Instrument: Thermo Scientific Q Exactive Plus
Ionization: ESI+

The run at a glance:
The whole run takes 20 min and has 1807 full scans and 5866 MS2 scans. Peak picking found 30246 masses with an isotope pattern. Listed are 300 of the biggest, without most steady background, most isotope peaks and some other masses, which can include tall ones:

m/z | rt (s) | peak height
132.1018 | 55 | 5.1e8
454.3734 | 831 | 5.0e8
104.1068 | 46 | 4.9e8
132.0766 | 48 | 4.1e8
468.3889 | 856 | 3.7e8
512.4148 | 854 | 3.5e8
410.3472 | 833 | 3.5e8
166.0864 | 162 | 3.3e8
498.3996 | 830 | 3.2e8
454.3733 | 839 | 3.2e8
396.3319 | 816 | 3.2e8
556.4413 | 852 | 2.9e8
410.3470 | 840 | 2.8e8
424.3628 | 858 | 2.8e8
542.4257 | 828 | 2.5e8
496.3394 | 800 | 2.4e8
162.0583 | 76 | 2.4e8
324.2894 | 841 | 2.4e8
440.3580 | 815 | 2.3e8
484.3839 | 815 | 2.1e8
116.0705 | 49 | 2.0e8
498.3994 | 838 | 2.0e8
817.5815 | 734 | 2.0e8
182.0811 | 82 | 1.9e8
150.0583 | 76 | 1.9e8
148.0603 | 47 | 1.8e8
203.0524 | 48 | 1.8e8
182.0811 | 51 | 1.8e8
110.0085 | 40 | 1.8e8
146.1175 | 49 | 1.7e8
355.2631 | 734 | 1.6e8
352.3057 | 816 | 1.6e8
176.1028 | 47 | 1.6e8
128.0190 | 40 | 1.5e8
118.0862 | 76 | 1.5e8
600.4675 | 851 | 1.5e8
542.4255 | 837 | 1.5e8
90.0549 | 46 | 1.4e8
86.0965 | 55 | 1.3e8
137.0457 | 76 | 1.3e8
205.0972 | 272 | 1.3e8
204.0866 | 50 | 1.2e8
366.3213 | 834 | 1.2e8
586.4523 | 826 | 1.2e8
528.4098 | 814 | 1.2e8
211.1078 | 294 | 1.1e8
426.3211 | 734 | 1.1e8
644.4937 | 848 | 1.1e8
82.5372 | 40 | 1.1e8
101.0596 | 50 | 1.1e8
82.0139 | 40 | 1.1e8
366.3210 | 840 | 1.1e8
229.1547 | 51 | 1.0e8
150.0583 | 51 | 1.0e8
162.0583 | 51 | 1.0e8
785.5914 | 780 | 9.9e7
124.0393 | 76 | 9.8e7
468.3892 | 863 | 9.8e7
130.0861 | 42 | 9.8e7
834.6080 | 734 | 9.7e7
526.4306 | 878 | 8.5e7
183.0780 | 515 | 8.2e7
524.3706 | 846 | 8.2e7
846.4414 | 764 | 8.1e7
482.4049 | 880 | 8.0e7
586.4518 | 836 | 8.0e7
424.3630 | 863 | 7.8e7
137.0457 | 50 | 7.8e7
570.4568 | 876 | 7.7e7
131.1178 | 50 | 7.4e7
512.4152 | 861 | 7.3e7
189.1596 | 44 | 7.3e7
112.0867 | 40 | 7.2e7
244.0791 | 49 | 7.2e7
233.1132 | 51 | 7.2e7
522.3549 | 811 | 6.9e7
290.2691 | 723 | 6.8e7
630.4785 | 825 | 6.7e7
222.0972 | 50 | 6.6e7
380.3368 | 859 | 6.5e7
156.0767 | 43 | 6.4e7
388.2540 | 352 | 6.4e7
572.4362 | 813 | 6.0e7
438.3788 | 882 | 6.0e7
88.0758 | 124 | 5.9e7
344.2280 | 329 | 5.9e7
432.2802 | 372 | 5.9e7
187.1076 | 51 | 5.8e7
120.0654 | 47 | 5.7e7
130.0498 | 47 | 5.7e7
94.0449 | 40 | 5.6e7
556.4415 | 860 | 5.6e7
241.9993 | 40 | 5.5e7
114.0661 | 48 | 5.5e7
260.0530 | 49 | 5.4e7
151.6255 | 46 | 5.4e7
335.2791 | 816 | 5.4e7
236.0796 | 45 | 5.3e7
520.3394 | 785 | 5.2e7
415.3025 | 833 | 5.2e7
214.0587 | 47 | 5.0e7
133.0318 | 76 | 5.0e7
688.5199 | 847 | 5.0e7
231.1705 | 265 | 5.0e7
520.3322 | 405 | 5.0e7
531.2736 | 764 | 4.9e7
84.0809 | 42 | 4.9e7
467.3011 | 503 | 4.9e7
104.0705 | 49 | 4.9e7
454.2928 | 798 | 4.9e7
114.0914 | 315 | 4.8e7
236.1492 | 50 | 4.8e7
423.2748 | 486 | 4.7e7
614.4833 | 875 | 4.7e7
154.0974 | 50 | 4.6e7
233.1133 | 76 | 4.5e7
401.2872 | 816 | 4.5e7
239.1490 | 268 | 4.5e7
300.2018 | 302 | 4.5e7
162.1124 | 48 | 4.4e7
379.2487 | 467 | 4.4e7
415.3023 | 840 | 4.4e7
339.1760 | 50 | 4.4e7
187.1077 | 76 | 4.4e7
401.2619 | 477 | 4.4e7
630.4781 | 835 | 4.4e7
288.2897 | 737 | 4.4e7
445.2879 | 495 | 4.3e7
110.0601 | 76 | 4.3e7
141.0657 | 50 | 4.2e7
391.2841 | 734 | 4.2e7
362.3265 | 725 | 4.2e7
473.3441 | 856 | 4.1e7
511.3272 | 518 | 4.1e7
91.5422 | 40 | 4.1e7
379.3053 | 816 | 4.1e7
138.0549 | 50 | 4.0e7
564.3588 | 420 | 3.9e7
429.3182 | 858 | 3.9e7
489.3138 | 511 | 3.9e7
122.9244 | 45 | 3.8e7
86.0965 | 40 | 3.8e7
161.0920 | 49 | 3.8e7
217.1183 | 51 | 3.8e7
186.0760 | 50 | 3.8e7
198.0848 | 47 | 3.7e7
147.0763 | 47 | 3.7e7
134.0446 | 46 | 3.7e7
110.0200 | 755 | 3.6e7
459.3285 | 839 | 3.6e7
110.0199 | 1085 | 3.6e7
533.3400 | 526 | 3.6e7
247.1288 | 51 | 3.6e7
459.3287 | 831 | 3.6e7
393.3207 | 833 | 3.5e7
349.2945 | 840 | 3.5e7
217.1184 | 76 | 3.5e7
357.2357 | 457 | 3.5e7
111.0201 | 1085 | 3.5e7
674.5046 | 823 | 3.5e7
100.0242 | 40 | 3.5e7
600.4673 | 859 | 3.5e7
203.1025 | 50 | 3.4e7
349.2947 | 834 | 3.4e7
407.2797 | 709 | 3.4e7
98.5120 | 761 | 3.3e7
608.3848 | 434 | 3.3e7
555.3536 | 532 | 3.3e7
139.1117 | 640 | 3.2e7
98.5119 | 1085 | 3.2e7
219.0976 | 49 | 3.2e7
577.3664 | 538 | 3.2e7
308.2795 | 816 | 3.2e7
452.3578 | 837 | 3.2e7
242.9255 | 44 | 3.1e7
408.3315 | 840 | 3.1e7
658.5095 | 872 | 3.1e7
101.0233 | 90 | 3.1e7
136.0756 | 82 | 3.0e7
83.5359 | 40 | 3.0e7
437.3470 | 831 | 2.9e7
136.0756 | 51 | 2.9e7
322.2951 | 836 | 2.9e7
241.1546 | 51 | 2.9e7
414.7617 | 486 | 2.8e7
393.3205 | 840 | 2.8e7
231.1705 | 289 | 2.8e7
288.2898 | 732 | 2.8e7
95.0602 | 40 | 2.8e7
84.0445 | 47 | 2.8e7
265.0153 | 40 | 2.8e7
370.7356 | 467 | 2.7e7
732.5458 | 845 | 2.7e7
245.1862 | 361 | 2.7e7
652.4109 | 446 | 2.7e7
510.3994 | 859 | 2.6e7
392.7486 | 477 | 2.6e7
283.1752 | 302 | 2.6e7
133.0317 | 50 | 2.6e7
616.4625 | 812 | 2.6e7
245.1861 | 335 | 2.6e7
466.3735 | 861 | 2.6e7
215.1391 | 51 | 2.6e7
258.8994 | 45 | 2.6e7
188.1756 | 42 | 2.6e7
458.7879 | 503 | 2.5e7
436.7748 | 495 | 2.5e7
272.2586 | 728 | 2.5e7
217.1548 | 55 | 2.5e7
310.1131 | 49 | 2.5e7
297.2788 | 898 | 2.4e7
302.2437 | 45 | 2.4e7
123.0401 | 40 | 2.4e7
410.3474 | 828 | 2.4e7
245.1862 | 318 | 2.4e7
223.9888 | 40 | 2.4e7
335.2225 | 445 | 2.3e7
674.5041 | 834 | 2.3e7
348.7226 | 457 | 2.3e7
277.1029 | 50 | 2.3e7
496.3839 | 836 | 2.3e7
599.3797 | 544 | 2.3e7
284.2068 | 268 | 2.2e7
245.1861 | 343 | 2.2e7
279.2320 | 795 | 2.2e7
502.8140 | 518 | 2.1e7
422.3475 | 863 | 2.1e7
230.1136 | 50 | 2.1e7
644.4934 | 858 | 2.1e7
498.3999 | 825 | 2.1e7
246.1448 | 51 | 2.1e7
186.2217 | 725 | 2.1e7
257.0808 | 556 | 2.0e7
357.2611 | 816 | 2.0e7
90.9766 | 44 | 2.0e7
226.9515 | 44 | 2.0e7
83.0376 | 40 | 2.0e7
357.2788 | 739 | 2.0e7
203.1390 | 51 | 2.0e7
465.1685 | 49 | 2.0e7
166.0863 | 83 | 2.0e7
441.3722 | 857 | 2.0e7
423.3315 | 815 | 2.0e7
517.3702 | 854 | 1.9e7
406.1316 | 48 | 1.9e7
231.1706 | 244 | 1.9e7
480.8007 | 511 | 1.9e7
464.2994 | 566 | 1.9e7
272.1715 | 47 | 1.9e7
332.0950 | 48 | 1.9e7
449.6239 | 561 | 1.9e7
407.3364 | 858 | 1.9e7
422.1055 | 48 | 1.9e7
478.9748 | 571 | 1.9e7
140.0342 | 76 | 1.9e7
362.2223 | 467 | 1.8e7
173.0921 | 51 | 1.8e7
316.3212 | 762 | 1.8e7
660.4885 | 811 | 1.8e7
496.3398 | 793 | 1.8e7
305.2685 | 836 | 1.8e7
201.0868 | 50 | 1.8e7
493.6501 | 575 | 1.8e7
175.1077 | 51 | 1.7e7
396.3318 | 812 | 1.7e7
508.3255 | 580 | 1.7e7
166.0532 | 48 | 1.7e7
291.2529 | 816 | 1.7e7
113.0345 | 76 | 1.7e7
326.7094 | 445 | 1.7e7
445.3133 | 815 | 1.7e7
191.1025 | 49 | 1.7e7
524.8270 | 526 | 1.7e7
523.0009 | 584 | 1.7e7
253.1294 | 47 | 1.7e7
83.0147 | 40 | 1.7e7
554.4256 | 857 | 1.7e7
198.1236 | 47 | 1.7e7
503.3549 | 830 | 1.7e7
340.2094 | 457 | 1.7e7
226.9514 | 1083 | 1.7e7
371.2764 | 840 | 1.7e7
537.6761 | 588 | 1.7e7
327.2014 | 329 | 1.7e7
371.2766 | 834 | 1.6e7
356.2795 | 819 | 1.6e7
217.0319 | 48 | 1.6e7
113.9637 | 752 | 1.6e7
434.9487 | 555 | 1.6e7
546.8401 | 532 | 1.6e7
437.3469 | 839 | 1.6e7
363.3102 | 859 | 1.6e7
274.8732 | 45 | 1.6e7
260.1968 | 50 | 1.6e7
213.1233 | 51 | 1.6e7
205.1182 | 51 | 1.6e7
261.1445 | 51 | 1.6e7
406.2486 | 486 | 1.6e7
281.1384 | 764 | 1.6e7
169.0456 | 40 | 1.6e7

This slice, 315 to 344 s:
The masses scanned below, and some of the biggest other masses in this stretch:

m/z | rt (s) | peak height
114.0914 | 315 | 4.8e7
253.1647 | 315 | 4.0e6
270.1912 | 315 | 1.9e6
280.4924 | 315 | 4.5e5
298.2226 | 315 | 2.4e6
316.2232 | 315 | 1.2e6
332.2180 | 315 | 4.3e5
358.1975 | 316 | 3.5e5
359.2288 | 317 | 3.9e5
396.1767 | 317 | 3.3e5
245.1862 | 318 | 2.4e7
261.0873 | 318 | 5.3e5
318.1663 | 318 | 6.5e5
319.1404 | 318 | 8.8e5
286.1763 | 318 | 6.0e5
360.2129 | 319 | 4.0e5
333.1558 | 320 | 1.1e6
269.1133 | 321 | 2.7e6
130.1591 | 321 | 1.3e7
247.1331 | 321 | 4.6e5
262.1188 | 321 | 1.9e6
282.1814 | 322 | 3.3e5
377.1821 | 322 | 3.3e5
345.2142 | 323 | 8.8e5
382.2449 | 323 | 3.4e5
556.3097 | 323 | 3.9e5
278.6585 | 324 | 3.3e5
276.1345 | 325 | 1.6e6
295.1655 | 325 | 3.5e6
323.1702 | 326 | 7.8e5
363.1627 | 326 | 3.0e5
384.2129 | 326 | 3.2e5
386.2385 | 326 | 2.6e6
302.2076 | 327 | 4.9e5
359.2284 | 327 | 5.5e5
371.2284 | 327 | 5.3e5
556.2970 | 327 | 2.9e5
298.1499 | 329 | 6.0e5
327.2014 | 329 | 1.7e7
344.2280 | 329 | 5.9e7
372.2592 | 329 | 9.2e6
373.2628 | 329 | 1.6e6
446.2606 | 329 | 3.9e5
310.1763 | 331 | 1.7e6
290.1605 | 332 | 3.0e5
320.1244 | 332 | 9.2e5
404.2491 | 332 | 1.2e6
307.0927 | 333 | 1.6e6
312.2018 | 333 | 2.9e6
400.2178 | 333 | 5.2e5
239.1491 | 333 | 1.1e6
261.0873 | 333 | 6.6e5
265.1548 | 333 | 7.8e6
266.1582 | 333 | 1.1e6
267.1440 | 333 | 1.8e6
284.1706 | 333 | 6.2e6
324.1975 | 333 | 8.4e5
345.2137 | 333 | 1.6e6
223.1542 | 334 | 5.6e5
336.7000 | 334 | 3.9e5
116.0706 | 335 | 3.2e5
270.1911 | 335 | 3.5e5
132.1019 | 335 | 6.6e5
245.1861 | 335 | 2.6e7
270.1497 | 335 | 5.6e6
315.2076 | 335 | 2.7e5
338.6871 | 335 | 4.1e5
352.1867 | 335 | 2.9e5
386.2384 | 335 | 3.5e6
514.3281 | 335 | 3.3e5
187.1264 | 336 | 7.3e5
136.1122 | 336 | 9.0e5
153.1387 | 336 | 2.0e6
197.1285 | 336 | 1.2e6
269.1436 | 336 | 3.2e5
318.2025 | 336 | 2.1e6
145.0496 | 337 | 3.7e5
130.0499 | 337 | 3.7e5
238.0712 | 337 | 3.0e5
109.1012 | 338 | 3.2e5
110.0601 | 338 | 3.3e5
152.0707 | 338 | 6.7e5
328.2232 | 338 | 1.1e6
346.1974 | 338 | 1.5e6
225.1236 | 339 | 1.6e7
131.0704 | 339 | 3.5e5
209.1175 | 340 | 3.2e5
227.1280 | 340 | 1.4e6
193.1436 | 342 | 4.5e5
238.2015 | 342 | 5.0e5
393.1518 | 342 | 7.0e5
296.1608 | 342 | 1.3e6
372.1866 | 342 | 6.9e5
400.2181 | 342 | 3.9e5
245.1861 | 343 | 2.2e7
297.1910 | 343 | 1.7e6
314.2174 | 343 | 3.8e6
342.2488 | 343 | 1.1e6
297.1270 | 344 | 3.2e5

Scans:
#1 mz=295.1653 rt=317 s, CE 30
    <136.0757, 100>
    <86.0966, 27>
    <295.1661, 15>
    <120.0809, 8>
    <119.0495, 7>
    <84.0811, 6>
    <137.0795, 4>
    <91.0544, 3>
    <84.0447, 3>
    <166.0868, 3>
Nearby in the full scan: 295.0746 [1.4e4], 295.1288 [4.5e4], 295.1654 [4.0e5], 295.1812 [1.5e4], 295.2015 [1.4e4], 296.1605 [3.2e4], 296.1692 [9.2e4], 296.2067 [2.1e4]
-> [M+H]+ of C15H22N2O4; probably Ile-Tyr, CCC(C)C(N)C(=O)NC(Cc1ccc(O)cc1)C(=O)O or a near isomer. Confidence 0.73. Likely class: Carboxylic acids and derivatives.
Fragment ions:
  295.1661 C15H23N2O4+ (precursor)
  136.0757 C8H10NO+
  120.0809 C8H10N+
  119.0495 C8H7O+
  86.0966 C5H12N+
  84.0811 C5H10N+

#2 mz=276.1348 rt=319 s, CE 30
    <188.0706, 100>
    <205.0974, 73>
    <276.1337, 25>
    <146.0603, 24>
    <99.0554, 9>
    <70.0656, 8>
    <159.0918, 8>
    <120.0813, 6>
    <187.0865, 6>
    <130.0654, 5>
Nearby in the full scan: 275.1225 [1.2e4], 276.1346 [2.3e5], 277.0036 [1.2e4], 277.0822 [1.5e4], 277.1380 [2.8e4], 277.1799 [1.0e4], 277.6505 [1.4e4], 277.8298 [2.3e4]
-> [M+H]+ of C14H17N3O3; probably Alanyl-tryptophan, CC(N)C(=O)NC(Cc1c[nH]c2ccccc12)C(=O)O or a near isomer. Confidence 0.73. Likely class: Carboxylic acids and derivatives.
Fragment ions:
  276.1337 C14H18N3O3+ (precursor)
  205.0974 C11H13N2O2+
  188.0706 C11H10NO2+
  187.0865 C11H11N2O+
  159.0918 C10H11N2+
  146.0603 C9H8NO+
  130.0654 C9H8N+
  120.0813 C8H10N+
  99.0554 C4H7N2O+
  70.0656 C4H8N+

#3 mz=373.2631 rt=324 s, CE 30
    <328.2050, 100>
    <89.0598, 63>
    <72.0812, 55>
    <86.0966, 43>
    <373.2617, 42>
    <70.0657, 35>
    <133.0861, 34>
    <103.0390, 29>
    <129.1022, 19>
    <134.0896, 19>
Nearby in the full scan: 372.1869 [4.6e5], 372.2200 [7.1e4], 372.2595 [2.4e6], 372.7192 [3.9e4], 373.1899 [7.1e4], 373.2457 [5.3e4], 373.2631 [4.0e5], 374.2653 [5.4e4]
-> Tentative composition C16H38NO8+. What was isolated is the M+1 isotope of that ion. Confidence 0.82.

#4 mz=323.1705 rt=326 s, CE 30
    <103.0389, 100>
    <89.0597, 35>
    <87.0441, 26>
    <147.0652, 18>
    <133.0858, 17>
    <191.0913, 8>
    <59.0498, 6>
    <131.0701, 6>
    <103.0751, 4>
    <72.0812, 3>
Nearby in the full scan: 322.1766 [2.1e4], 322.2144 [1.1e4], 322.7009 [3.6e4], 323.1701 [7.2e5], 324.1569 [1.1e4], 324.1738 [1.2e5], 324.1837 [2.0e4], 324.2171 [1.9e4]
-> The ion is C14H27O8+. Confidence 1.00.
Chance of each structure for C14H26O8 [M+H]+:
  1,4,7,10,13,16,19-heptaoxacyclohenicosan-2-one, O=C1COCCOCCOCCOCCOCCOCCO1 (0.43)
  other (0.57)
Fragment ions:
  191.0913 C8H15O5+
  147.0652 C6H11O4+
  131.0701 C6H11O3+
  103.0389 C4H7O3+
  89.0597 C4H9O2+
  87.0441 C4H7O2+
  59.0498 C3H7O+

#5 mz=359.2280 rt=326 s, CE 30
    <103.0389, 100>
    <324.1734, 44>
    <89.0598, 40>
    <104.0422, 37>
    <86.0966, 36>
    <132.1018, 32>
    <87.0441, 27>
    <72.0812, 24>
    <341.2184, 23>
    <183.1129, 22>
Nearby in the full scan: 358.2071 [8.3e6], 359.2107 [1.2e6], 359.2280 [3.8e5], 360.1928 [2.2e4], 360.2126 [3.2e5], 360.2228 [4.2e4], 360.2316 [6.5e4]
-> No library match. Formula: undetermined. By mass alone: 132.1018 C6H14NO2+, 103.0389 C4H7O3+, 89.0598 C4H9O2+, 87.0441 C4H7O2+, 86.0966 C5H12N+, 72.0812 C4H10N+. Often a marker: 89.0598 (polyethylene glycol unit), 86.0966 (leucine or isoleucine immonium); isomers are possible. The spectrum may be mixed.

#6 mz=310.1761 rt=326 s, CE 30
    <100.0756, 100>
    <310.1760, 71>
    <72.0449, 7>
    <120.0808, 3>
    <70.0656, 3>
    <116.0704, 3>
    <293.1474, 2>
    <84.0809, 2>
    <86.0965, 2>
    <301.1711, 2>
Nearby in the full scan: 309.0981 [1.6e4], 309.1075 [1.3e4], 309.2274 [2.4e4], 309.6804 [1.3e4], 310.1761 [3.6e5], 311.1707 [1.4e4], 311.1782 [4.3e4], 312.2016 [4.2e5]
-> Tentative composition C15H24N3O4+. Confidence 0.66.
Chance of each structure:
  2-amino-4-methoxy-5-(3-morpholin-4-ylpropoxy)benzamide, COc1cc(N)c(C(N)=O)cc1OCCCN1CCOCC1 as [M+H]+ (0.10)
  2-[(2-morpholin-4-ylacetyl)amino]-3-phenylpropanoic acid, O=C(CN1CCOCC1)NC(Cc1ccccc1)C(=O)O as [M+NH4]+ (0.09)
  other (0.81)
Fragment ions:
  310.1760 C15H24N3O4+ (precursor)
  100.0756 C5H10NO+
  72.0449 C3H6NO+

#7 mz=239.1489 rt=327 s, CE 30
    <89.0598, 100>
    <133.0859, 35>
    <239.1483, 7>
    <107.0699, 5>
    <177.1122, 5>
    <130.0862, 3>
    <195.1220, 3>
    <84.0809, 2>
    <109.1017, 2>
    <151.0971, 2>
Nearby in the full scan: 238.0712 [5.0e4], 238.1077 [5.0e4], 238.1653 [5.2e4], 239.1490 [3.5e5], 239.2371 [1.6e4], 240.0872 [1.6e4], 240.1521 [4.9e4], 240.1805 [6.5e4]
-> The ion is C10H23O6+. Confidence 1.00. Likely class: Organooxygen compounds.
Fragment ions:
  239.1483 C10H23O6+ (precursor)
  177.1122 C8H17O4+
  107.0699 C4H11O3+
  89.0598 C4H9O2+

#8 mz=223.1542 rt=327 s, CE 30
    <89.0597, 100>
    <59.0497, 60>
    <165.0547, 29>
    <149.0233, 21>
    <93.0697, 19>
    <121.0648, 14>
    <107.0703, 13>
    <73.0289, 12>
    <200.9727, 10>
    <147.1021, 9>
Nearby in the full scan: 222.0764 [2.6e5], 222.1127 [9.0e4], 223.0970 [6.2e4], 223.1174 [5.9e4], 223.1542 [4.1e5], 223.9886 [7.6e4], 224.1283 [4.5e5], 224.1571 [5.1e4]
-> Ion C10H23O5+, likely [M+H]+ of C10H22O5; structure open. Confidence 0.96.
Chance of each structure for C10H22O5 [M+H]+:
  CC(O)COC(C)COCCOCCO (in silico) (0.13)
  2-[2-[2-(2-hydroxyethoxy)ethoxy]propoxy]propan-1-ol, CC(CO)OCC(C)OCCOCCO (0.04)
  Tetraglyme, COCCOCCOCCOCCOC (0.04)
  other (0.79)
Fragment ions:
  147.1021 C7H15O3+
  121.0648 C8H9O+
  107.0703 C4H11O3+
  93.0697 C7H9+
  89.0597 C4H9O2+
  73.0289 C3H5O2+
  59.0497 C3H7O+

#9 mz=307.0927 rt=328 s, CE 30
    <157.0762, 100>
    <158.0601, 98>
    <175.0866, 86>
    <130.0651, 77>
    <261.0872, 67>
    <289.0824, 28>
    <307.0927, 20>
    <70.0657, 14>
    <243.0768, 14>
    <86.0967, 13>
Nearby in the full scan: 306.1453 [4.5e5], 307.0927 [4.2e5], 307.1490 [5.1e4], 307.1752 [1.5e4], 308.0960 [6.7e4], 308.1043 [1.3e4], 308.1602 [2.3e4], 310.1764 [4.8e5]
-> Ion C14H15N2O6+, likely [M+H]+ of C14H14N2O6; structure open. Confidence 0.97.
Fragment ions:
  307.0927 C14H15N2O6+ (precursor)
  289.0824 C14H13N2O5+
  261.0872 C13H13N2O4+
  243.0768 C13H11N2O3+
  175.0866 C10H11N2O+
  158.0601 C10H8NO+
  157.0762 C10H9N2+
  130.0651 C9H8N+
  70.0657 C4H8N+

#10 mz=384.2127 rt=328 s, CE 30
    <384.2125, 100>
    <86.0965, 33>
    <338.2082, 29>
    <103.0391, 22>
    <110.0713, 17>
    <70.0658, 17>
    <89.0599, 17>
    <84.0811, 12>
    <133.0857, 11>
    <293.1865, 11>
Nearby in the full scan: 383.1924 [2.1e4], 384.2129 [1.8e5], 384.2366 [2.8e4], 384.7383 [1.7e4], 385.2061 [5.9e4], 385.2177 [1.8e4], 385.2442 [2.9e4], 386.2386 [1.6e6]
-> C18H30N3O6+ fits the precursor's mass; [M+H]+ of C18H29N3O6. Structure not assigned.
Fragment ions:
  384.2125 C18H30N3O6+ (precursor)
  338.2082 C17H28N3O4+
  293.1865 C16H25N2O3+
  110.0713 C5H8N3+
  103.0391 C4H7O3+
  89.0599 C4H9O2+
  86.0965 C5H12N+
  84.0811 C5H10N+
  70.0658 C4H8N+

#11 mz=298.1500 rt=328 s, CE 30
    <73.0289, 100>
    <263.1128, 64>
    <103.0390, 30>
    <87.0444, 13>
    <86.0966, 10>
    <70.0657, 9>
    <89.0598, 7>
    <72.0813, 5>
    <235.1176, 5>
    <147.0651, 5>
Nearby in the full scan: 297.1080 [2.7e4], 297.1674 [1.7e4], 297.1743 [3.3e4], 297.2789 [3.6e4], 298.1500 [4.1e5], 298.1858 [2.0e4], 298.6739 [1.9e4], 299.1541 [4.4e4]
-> Ion C11H24NO8+, likely [M+NH4]+ of C11H20O8; structure open. Confidence 0.97.
Chance of each structure for C11H20O8 [M+NH4]+:
  O=COCCOCCOCCOCCOCC(=O)O (in silico) (0.19)
  other (0.81)
Fragment ions:
  263.1128 C11H19O7+
  235.1176 C10H19O6+
  147.0651 C6H11O4+
  103.0390 C4H7O3+
  89.0598 C4H9O2+
  87.0444 C4H7O2+
  73.0289 C3H5O2+

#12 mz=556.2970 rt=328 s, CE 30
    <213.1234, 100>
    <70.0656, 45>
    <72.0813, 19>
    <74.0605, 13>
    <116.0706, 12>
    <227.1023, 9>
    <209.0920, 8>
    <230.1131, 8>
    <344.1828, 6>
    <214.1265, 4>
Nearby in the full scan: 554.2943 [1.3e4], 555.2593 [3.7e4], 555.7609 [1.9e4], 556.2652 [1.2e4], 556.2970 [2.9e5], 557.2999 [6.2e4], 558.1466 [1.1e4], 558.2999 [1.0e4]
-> Ion C25H42N5O9+, likely [M+H]+ of C25H41N5O9; structure open. Confidence 0.99. Likely class: Polypeptides.
Chance of each structure for C25H41N5O9 [M+H]+:
  CC(=O)NC(C(=O)NC(C(=O)NC(C(=O)N1CCCC1C(=O)N1CCCC1C(=O)O)C(C)C)C(C)O)C(C)O (in silico) (0.20)
  other (0.80)
Fragment ions:
  344.1828 C15H26N3O6+
  230.1131 C9H16N3O4+
  227.1023 C10H15N2O4+
  213.1234 C10H17N2O3+
  209.0920 C10H13N2O3+
  116.0706 C5H10NO2+
  74.0605 C3H8NO+
  72.0813 C4H10N+
  70.0656 C4H8N+

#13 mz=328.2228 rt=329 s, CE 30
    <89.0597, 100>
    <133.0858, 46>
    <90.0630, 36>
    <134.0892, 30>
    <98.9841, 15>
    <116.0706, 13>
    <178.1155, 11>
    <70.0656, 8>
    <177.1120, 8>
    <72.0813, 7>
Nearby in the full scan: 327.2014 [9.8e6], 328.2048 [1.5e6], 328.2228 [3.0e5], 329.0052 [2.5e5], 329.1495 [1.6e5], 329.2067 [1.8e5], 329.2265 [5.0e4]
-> Ion C16H30N3O4+, likely [M+H]+ of C16H29N3O4; structure open. Confidence 0.97.
Fragment ions:
  116.0706 C5H10NO2+
  72.0813 C4H10N+
  70.0656 C4H8N+

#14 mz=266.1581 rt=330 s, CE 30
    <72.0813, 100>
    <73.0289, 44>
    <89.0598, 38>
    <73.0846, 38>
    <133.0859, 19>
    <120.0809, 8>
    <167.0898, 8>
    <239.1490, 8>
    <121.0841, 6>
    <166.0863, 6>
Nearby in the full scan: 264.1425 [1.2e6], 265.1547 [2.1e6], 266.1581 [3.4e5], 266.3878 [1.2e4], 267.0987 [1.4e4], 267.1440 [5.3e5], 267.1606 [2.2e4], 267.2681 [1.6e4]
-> [M+H]+ of C14H20N2O3; probably Valylphenylalanine, CC(C)C(N)C(=O)NC(Cc1ccccc1)C(=O)O or a near isomer. Confidence 0.72. Likely class: Carboxylic acids and derivatives. What was isolated is the M+1 isotope of that ion.

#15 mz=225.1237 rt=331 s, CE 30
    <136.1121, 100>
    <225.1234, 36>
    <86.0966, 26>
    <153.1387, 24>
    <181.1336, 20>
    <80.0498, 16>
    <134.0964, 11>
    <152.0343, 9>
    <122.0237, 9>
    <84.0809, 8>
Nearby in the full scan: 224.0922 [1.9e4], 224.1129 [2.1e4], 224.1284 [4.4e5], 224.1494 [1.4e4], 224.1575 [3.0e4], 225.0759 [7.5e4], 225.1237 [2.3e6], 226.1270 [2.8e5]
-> Ion C11H17N2O3+, likely [M+H]+ of C11H16N2O3; structure open. Confidence 0.95.
Chance of each structure for C11H16N2O3 [M+H]+:
  NCCCCCn1c(C=O)ccc1C(=O)O (in silico) (0.12)
  other (0.88)
Fragment ions:
  225.1234 C11H17N2O3+ (precursor)
  181.1336 C10H17N2O+
  153.1387 C9H17N2+
  152.0343 C7H6NO3+
  136.1121 C9H14N+
  134.0964 C9H12N+
  122.0237 C6H4NO2+
  86.0966 C5H12N+
  84.0809 C5H10N+
  80.0498 C5H6N+

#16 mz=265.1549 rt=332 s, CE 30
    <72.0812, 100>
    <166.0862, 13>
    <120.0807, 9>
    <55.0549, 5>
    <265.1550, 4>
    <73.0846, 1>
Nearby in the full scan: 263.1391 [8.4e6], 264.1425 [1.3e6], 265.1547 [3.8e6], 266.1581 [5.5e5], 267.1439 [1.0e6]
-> [M+H]+ of C14H20N2O3; probably Valylphenylalanine, CC(C)C(N)C(=O)NC(Cc1ccccc1)C(=O)O or a near isomer. Confidence 0.86.
Chance of each structure for C14H20N2O3 [M+H]+:
  Valylphenylalanine, CC(C)C(N)C(=O)NC(Cc1ccccc1)C(=O)O (0.38)
  other (0.62)
Fragment ions:
  265.1550 C14H21N2O3+ (precursor)
  166.0862 C9H12NO2+
  120.0807 C8H10N+
  72.0812 C4H10N+
  55.0549 C4H7+

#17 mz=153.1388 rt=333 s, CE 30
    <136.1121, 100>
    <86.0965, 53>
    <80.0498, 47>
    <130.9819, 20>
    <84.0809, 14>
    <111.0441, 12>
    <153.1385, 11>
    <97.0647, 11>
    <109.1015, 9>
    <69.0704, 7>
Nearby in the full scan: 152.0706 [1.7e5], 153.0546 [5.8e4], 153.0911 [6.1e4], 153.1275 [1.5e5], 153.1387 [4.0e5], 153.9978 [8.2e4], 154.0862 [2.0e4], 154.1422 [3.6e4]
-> The ion is C9H17N2+. Possibly formed in the source. Confidence 1.00.
Fragment ions:
  153.1385 C9H17N2+ (precursor)
  136.1121 C9H14N+
  109.1015 C8H13+
  86.0965 C5H12N+
  84.0809 C5H10N+
  80.0498 C5H6N+
  69.0704 C5H9+

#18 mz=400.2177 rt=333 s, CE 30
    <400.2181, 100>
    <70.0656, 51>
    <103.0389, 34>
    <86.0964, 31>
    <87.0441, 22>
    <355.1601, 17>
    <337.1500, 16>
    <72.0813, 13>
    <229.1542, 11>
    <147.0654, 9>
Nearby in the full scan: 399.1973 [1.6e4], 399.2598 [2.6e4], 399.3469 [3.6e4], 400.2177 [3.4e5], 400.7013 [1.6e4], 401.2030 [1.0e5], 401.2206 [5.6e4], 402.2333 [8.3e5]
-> Tentative composition C16H34NO10+. This scan alone may not settle the call. Confidence 0.73.
Fragment ions:
  400.2181 C16H34NO10+ (precursor)
  355.1601 C14H27O10+
  337.1500 C14H25O9+
  147.0654 C6H11O4+
  103.0389 C4H7O3+
  87.0441 C4H7O2+

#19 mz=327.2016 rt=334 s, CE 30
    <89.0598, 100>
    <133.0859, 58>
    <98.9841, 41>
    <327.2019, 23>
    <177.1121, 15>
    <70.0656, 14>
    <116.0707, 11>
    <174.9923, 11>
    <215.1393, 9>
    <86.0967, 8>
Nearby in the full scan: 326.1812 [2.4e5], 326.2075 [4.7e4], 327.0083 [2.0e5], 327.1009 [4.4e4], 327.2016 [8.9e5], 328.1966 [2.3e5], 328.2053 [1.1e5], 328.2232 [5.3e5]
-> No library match. Formula: undetermined. By mass alone: 116.0707 C5H10NO2+, 89.0598 C4H9O2+, 86.0967 C5H12N+, 70.0656 C4H8N+. Often a marker: 89.0598 (polyethylene glycol unit); isomers are possible.

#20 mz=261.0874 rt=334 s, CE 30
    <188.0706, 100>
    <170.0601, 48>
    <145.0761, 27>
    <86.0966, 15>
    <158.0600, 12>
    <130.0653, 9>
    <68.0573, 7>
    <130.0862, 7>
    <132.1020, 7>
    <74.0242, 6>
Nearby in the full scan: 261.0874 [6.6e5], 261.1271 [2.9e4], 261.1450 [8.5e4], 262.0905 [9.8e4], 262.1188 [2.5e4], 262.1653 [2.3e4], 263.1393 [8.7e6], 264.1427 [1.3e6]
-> Elutes with scan 9, whose fragments include this mass, so it may be a piece formed before the scan. From this scan alone: [M+H]+ of C13H12N2O4, probably O=C(O)C1Cc2c([nH]c3ccccc23)C(C(=O)O)N1. Confidence 0.70.
Chance of each structure for C13H12N2O4 [M+H]+:
  O=C(O)C1Cc2c([nH]c3ccccc23)C(C(=O)O)N1 (0.70)
  other (0.30)
Fragment ions:
  188.0706 C11H10NO2+
  170.0601 C11H8NO+
  158.0600 C10H8NO+
  145.0761 C9H9N2+
  130.0653 C9H8N+ indolylmethyl (quinolinium)
  74.0242 C2H4NO2+

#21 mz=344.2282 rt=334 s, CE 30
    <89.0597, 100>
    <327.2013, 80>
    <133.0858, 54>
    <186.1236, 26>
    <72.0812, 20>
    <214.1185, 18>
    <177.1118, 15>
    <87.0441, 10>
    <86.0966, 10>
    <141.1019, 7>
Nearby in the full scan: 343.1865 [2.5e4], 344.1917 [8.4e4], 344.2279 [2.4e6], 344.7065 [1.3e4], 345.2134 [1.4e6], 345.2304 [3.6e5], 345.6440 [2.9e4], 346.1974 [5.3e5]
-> [M+NH4]+ of C14H30O8: heptaethylene glycol, OCCOCCOCCOCCOCCOCCOCCO. Confidence 0.92.
Chance of each structure for C14H30O8 [M+NH4]+:
  heptaethylene glycol, OCCOCCOCCOCCOCCOCCOCCO (0.92)
  other (0.08)
Fragment ions:
  327.2013 C14H31O8+
  177.1118 C8H17O4+ from *CCOCCOCCOCCO
  89.0597 C4H9O2+ from *CCOCCO
  87.0441 C4H7O2+

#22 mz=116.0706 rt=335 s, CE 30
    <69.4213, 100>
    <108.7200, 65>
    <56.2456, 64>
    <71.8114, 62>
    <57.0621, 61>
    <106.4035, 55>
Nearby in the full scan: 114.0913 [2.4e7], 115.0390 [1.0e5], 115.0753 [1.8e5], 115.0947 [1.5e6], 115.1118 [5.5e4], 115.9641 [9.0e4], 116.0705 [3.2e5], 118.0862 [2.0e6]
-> Tentative composition C5H10NO2+. This scan alone may not settle the call. Much of the strong signal is not assigned to this ion.

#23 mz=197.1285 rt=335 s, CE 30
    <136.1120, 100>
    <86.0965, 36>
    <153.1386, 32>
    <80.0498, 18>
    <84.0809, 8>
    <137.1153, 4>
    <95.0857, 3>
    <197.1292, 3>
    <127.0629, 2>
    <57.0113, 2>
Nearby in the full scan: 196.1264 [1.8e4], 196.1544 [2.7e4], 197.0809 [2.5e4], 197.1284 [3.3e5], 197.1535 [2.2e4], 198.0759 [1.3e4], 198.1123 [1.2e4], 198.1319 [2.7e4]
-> Tentative composition C10H17N2O2+. Confidence 0.71.
Fragment ions:
  197.1292 C10H17N2O2+ (precursor)
  153.1386 C9H17N2+
  136.1120 C9H14N+
  86.0965 C5H12N+
  84.0809 C5H10N+
  80.0498 C5H6N+

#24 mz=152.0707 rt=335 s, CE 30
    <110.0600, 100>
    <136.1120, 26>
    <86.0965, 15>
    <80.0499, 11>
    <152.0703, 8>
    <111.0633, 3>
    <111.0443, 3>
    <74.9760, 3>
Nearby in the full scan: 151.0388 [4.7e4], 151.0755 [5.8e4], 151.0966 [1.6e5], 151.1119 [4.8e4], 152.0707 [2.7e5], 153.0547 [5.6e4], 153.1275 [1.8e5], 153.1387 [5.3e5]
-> Ion C8H10NO2+, likely [M+H]+ of C8H9NO2; structure open. Confidence 0.93.
Fragment ions:
  152.0703 C8H10NO2+ (precursor)
  110.0600 C6H8NO+
  80.0499 C5H6N+

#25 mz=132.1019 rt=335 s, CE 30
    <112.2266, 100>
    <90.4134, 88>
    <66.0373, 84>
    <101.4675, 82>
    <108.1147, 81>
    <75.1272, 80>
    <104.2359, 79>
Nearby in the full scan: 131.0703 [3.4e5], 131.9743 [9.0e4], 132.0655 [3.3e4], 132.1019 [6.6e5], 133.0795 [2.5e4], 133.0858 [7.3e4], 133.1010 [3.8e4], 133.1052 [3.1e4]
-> The ion is C6H14NO2+. This scan alone may not settle the call. Much of the strong signal is not assigned to this ion.

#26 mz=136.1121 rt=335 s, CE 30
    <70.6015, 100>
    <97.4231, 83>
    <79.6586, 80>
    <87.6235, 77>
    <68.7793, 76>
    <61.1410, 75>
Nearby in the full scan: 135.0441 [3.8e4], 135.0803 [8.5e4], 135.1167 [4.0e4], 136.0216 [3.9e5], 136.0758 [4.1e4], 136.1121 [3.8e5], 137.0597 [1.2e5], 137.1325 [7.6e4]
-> Appears at about the same time as scan 23, which has this ion among its fragments, so it may be a piece formed before the scan. From this scan alone: Tentative composition C9H14N+. This scan alone may not settle the call. Much of the strong signal is not assigned to this ion. The spectrum may be mixed.

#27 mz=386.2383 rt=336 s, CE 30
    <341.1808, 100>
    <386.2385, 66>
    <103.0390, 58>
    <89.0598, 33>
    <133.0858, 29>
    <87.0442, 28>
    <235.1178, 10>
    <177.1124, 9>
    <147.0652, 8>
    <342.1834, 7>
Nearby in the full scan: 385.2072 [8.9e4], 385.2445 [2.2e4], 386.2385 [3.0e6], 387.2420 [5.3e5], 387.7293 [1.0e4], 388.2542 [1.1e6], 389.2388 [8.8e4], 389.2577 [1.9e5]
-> Ion C16H36NO9+, likely [M+NH4]+ of C16H32O9; structure open. Confidence 0.96.
Chance of each structure for C16H32O9 [M+NH4]+:
  CCOC(=O)COCCOCCOCCOCCOCCOCCO (0.14)
  other (0.86)
Fragment ions:
  386.2385 C16H36NO9+ (precursor)
  341.1808 C14H29O9+
  177.1124 C8H17O4+
  147.0652 C6H11O4+
  103.0390 C4H7O3+
  89.0598 C4H9O2+
  87.0442 C4H7O2+

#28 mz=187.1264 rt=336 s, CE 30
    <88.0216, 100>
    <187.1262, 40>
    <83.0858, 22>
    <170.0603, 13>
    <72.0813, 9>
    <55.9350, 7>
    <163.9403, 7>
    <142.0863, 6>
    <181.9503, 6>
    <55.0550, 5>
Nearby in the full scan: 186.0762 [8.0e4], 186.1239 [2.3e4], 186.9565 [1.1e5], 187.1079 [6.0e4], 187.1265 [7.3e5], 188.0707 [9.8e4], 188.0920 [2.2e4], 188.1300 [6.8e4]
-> [M+H]+ of C9H18N2S; a weak lead is 3-cyclohexyl-1,1-dimethylthiourea, CN(C)C(=S)NC1CCCCC1 or something close to it. Confidence 0.52.
Chance of each structure for C9H18N2S [M+H]+:
  3-cyclohexyl-1,1-dimethylthiourea, CN(C)C(=S)NC1CCCCC1 (0.46)
  other (0.54)
Fragment ions:
  187.1262 C9H19N2S+ (precursor)
  88.0216 C3H6NS+
  83.0858 C6H11+
  72.0813 C4H10N+
  55.0550 C4H7+

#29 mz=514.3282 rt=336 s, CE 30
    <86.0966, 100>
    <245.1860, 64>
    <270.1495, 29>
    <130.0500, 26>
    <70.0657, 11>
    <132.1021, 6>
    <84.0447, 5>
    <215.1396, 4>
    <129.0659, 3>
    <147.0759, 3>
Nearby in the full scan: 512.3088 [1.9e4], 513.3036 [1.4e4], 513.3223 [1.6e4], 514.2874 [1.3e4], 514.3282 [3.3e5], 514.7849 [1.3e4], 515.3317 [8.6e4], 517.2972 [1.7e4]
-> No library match. Tentative formulas, best first: C29H44N3O5+ 0.58. The first would be C29H43N3O5 as [M+H]+. Assuming C29H44N3O5+: peaks explained: 270.1495 C17H20NO2+, 245.1860 C12H25N2O3+, 215.1396 C10H19N2O3+, 132.1021 C6H14NO2+, 130.0500 C5H8NO3+, 86.0966 C5H12N+, 84.0447 C4H6NO+, 70.0657 C4H8N+.

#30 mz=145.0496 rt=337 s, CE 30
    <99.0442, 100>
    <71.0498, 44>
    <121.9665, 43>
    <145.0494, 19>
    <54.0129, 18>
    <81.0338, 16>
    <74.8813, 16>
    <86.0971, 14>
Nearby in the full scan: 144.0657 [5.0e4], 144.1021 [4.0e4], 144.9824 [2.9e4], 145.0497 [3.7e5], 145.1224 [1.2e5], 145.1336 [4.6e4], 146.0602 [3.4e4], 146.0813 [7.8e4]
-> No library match. Formula: undetermined. Precursor loses CH2O2 to 99.0442, CH2O2 + H2O to 81.0338, C2H2O3 to 71.0498. By mass alone: 99.0442 C5H7O2+, 81.0338 C5H5O+.

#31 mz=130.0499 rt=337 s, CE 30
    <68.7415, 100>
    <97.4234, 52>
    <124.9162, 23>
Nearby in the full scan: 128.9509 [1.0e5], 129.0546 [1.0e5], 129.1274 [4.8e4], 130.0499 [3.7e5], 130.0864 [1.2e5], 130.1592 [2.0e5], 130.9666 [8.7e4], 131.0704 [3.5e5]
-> Tentative composition C5H8NO3+. This scan alone may not settle the call. Much of the strong signal is not assigned to this ion. The spectrum may be mixed.

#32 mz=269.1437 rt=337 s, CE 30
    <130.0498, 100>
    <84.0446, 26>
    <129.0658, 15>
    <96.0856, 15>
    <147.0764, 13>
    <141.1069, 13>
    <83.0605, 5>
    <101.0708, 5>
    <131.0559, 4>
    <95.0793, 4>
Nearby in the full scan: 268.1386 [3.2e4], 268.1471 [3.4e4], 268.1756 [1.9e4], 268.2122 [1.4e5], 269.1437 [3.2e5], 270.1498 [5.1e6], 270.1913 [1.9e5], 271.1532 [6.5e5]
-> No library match. Formula: undetermined. By mass alone: 147.0764 C5H11N2O3+, 84.0446 C4H6NO+. Often a marker: 84.0446 (glutamate or glutamine fragment); isomers are possible.

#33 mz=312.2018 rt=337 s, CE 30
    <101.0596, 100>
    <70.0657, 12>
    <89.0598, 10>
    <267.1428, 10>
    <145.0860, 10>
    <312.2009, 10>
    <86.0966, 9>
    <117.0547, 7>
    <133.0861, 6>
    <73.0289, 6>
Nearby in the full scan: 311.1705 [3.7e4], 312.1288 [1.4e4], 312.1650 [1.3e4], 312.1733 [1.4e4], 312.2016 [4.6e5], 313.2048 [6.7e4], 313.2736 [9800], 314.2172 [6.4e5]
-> Ion C13H30NO7+, likely [M+NH4]+ of C13H26O7; structure open. Confidence 0.91.
Chance of each structure for C13H26O7 [M+NH4]+:
  CCOC(=O)CCOCCOCCOCCOCCO (0.15)
  CCC(=O)OCCOCCOCCOCCOCCO (in silico) (0.13)
  other (0.72)
Fragment ions:
  312.2009 C13H30NO7+ (precursor)
  145.0860 C7H13O3+
  117.0547 C5H9O3+
  101.0596 C5H9O2+
  89.0598 C4H9O2+
  73.0289 C3H5O2+

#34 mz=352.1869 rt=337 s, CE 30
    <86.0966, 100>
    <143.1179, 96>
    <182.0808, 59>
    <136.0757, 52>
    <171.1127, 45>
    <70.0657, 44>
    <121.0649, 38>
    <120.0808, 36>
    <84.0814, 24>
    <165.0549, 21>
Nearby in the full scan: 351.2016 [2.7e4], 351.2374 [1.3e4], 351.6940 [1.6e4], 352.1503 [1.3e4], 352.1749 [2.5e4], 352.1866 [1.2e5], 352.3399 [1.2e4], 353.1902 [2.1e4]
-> Ion C17H26N3O5+, likely [M+H]+ of C17H25N3O5; structure open. Confidence 0.95.
Chance of each structure for C17H25N3O5 [M+H]+:
  Gly-Leu-Tyr, CC(C)CC(NC(=O)CN)C(=O)NC(Cc1ccc(O)cc1)C(=O)O (0.20)
  Gly-Ile-Tyr, CCC(C)C(NC(=O)CN)C(=O)NC(Cc1ccc(O)cc1)C(=O)O (0.12)
  other (0.68)
Fragment ions:
  182.0808 C9H12NO3+
  171.1127 C8H15N2O2+
  165.0549 C9H9O3+
  143.1179 C7H15N2O+
  136.0757 C8H10NO+
  121.0649 C8H9O+
  120.0808 C8H10N+
  86.0966 C5H12N+
  84.0814 C5H10N+
  70.0657 C4H8N+

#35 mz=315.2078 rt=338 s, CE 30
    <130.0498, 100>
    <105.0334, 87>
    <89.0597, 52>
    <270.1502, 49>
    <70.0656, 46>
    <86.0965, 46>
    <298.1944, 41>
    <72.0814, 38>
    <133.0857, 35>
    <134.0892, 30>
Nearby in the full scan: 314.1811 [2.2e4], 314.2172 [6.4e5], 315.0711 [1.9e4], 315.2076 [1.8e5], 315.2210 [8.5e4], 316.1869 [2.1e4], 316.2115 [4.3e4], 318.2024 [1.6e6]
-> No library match. Formula: undetermined. Precursor loses C2H7N to 270.1502. By mass alone: 89.0597 C4H9O2+, 86.0965 C5H12N+, 72.0814 C4H10N+, 70.0656 C4H8N+. Often a marker: 89.0597 (polyethylene glycol unit), 86.0965 (leucine or isoleucine immonium), 70.0656 (proline immonium); isomers are possible.

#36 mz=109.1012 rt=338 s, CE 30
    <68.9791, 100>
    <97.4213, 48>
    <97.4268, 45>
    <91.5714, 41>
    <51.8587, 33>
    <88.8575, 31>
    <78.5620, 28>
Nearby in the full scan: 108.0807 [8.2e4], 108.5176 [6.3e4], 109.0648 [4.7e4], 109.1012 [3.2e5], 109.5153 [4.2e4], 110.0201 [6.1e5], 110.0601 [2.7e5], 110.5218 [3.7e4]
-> Tentative composition C8H13+. Possibly formed in the source. Much of the strong signal is not assigned to this ion.

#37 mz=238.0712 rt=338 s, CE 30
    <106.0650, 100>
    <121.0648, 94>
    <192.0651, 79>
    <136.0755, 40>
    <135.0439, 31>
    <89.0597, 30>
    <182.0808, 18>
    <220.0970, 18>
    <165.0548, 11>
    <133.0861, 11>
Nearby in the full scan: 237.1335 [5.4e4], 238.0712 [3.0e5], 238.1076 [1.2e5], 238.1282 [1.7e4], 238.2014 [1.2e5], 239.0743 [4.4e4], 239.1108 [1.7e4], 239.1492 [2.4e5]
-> Ion C11H12NO5+, likely [M+H]+ of C11H11NO5; structure open. Confidence 0.99. Likely class: Carboxylic acids and derivatives.
Chance of each structure for C11H11NO5 [M+H]+:
  3-[[carboxy(phenyl)methyl]amino]-3-oxopropanoic acid, O=C(O)CC(=O)NC(C(=O)O)c1ccccc1 (0.15)
  O=C(CO)C(=O)NC(C(=O)O)c1ccccc1 (in silico) (0.03)
  other (0.82)
Fragment ions:
  192.0651 C10H10NO3+
  182.0808 C9H12NO3+
  165.0548 C9H9O3+
  136.0755 C8H10NO+
  135.0439 C8H7O2+
  121.0648 C8H9O+
  106.0650 C7H8N+

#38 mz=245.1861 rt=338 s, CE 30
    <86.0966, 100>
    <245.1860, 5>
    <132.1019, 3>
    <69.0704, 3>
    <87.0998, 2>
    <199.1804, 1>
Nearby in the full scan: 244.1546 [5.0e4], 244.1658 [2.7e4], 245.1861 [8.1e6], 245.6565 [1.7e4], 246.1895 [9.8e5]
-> The ion is C12H25N2O3+. Confidence 1.00. Likely class: Carboxylic acids and derivatives.
Fragment ions:
  245.1860 C12H25N2O3+ (precursor)
  86.0966 C5H12N+

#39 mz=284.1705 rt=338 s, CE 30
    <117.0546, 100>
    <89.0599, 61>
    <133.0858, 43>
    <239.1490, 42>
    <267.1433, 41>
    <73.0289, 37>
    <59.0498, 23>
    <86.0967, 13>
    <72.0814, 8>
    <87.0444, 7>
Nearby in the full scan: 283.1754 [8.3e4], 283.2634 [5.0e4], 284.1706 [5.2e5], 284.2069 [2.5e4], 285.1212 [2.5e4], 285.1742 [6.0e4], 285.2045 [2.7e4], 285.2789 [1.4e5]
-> The ion is C11H26NO7+. Confidence 1.00.
Fragment ions:
  267.1433 C11H23O7+
  239.1490 C10H23O6+
  117.0546 C5H9O3+
  89.0599 C4H9O2+
  87.0444 C4H7O2+
  73.0289 C3H5O2+
  59.0498 C3H7O+

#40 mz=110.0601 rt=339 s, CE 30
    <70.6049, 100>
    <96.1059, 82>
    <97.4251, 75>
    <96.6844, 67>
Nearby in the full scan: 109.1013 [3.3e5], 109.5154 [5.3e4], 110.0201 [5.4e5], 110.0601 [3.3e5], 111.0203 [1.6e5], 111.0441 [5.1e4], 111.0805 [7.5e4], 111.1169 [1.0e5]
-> Elutes with scan 24, whose fragments include this mass, so it may be a piece broken off in the ion source. Going by this scan only: The ion is C6H8NO+. Possibly formed in the source. Much of the strong signal is not assigned to this ion. The spectrum may be mixed.

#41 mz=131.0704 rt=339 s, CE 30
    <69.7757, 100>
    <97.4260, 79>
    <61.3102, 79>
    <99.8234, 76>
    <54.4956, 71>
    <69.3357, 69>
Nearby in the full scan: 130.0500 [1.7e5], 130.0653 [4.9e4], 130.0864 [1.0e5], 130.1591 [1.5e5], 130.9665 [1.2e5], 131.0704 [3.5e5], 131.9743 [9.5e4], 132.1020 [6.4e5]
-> Tentative composition C6H11O3+. This scan alone may not settle the call. Much of the strong signal is not assigned to this ion.

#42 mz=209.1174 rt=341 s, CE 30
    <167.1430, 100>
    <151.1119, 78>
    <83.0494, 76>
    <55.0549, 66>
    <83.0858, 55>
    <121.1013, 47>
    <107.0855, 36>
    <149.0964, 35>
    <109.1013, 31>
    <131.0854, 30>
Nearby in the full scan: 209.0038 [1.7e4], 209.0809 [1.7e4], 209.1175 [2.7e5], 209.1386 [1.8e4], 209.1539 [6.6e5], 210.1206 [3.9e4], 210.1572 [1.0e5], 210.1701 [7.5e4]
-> The ion is C12H17O3+. Confidence 0.96. The spectrum may be mixed.
Fragment ions:
  151.1119 C10H15O+
  149.0964 C10H13O+
  131.0854 C10H11+
  121.1013 C9H13+
  109.1013 C8H13+
  107.0855 C8H11+
  83.0858 C6H11+
  83.0494 C5H7O+
  55.0549 C4H7+

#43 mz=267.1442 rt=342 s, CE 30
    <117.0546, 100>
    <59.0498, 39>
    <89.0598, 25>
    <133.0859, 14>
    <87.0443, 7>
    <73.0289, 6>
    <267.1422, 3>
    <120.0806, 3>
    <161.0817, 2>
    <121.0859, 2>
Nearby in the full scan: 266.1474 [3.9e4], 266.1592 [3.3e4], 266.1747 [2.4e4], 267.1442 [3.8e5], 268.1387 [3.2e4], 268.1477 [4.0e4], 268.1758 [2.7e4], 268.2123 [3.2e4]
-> Elutes with scan 39, whose fragments include this mass, so it may be a piece formed before the scan. Going by this scan only: Level 3: related to the [M+H]+ ion of 2,5,8,11,14-Pentaoxahexadecan-16-ol, COCCOCCOCCOCCOCCO, with +O -H2 (+13.9793 Da). So [M+H]+ of C11H22O7. Most simply CH2 oxidized to a carbonyl, position undetermined. The link is tentative.
Fragment ions:
  267.1422 C11H23O7+ (precursor)
  161.0817 C7H13O4+
  117.0546 C5H9O3+
  89.0598 C4H9O2+
  87.0443 C4H7O2+
  73.0289 C3H5O2+
  59.0498 C3H7O+

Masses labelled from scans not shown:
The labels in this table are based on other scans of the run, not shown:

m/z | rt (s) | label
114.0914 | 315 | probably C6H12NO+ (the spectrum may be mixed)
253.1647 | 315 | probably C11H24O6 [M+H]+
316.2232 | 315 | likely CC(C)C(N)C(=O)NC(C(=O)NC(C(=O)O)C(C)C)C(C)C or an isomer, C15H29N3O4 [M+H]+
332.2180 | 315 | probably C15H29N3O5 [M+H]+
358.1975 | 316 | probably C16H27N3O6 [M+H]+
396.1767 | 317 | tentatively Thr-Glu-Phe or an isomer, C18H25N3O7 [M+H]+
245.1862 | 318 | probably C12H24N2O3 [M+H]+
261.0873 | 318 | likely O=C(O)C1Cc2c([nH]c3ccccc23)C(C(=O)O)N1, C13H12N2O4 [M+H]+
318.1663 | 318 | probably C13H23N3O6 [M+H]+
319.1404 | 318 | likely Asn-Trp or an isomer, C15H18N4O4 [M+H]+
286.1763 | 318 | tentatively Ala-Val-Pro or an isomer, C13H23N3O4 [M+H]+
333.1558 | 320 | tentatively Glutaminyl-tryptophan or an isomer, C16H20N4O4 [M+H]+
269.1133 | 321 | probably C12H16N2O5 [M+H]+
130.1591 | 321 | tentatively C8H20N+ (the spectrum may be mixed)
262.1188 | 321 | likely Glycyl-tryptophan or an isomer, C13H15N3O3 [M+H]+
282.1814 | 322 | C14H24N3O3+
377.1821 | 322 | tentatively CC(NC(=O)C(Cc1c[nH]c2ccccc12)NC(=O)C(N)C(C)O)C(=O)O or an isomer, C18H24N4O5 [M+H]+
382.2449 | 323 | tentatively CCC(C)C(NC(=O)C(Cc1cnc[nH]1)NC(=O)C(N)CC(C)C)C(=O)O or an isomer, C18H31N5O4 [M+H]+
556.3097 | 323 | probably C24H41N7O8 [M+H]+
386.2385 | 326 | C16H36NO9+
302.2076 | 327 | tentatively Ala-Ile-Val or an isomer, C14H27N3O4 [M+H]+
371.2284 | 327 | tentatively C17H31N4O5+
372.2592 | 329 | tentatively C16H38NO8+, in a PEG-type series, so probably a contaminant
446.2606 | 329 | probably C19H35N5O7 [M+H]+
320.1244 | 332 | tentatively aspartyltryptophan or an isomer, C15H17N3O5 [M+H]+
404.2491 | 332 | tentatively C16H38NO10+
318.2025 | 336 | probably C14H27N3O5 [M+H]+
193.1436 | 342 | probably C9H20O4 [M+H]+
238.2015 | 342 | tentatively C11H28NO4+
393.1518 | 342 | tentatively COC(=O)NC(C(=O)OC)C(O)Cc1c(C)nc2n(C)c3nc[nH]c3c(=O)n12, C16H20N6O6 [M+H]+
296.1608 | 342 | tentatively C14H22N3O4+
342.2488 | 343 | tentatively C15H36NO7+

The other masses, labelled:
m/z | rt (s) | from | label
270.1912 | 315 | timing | probably [M+NH4]+ of the molecule that gives 253.1647 (C11H24O6)
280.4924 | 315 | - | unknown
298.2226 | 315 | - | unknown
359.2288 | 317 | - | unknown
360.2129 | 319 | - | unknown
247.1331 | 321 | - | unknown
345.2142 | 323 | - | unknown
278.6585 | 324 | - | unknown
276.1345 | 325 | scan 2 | likely Alanyl-tryptophan or an isomer, C14H17N3O3 [M+H]+
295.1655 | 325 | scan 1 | likely Ile-Tyr or an isomer, C15H22N2O4 [M+H]+
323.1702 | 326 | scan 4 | C14H27O8+
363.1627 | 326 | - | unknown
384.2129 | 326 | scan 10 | probably C18H29N3O6 [M+H]+
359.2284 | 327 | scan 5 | unknown
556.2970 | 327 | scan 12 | probably C25H41N5O9 [M+H]+
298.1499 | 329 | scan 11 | probably C11H20O8 [M+NH4]+
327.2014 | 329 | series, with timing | probably [M+H]+ of the molecule that gives 344.2280 (heptaethylene glycol), usually a lab contaminant
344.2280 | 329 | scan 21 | heptaethylene glycol, C14H30O8 [M+NH4]+, usually a lab contaminant
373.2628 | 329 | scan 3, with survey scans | probably an isotope peak of 372.2592
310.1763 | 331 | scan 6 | tentatively C15H24N3O4+
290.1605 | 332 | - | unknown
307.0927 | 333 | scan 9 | probably C14H14N2O6 [M+H]+
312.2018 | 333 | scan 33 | probably C13H26O7 [M+NH4]+
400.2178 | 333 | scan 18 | tentatively C16H34NO10+
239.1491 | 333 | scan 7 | C10H23O6+
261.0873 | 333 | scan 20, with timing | likely O=C(O)C1Cc2c([nH]c3ccccc23)C(C(=O)O)N1, C13H12N2O4 [M+H]+, though it may just be an in-source fragment of the molecule that gives 307.0927 (C14H14N2O6)
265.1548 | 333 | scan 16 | likely Valylphenylalanine or an isomer, C14H20N2O3 [M+H]+
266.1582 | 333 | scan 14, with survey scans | probably an isotope peak of 265.1548
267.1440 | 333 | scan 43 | probably C11H22O7 [M+H]+
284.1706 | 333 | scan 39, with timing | probably [M+NH4]+ of the molecule that gives 267.1440 (C11H22O7)
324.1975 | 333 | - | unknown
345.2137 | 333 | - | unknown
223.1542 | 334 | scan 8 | probably C10H22O5 [M+H]+
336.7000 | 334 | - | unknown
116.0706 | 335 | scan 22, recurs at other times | tentatively C5H10NO2+ (the spectrum may be mixed) (perhaps background, or a peak's tail)
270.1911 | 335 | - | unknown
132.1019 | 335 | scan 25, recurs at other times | probably C6H14NO2+ (the spectrum may be mixed) (perhaps background, or a peak's tail)
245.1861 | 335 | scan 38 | C12H25N2O3+
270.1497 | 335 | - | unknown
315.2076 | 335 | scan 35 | unknown
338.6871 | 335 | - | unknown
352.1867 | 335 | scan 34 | probably C17H25N3O5 [M+H]+
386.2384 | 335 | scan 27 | probably C16H32O9 [M+NH4]+
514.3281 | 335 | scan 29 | unknown
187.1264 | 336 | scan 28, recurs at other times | tentatively 3-cyclohexyl-1,1-dimethylthiourea or an isomer, C9H18N2S [M+H]+ (perhaps background, or a peak's tail)
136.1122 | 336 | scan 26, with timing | C9H14N+, probably an in-source fragment of the molecule that gives 197.1285 (tentatively C10H17N2O2+)
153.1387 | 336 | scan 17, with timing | C9H17N2+, probably an in-source fragment of the molecule that gives 197.1285 (tentatively C10H17N2O2+)
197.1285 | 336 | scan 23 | tentatively C10H17N2O2+
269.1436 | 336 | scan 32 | unknown
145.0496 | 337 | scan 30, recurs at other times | unknown (perhaps background, or a peak's tail)
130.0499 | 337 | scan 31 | tentatively C5H8NO3+ (the spectrum may be mixed)
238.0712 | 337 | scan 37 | probably C11H11NO5 [M+H]+
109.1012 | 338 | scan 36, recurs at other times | tentatively C8H13+ (the spectrum may be mixed) (perhaps background, or a peak's tail)
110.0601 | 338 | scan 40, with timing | C6H8NO+, probably an in-source fragment of the molecule that gives 152.0707 (C8H9NO2)
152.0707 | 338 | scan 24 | probably C8H9NO2 [M+H]+
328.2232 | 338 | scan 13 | probably C16H29N3O4 [M+H]+
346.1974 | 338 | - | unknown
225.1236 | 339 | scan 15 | probably C11H16N2O3 [M+H]+
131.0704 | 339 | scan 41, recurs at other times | tentatively C6H11O3+ (the spectrum may be mixed) (perhaps background, or a peak's tail)
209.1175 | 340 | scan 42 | C12H17O3+ (the spectrum may be mixed)
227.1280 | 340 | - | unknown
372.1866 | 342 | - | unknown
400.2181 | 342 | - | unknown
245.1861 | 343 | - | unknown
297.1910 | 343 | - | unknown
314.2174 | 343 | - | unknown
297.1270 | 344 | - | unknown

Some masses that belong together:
- At 315 s, 2 masses probably come from one molecule, C11H24O6: 253.1647 [M+H]+ and 270.1912 [M+NH4]+.
- At 329 s, 2 masses probably come from one molecule, heptaethylene glycol (C14H30O8), usually a lab contaminant: 344.2280 [M+NH4]+ and 327.2014 [M+H]+.
- At 333 s, 2 masses probably come from one molecule, C11H22O7: 267.1440 [M+H]+ and 284.1706 [M+NH4]+.
- At 338 s, 2 masses probably come from one molecule, C8H9NO2: 152.0707 [M+H]+ and 110.0601 fragment.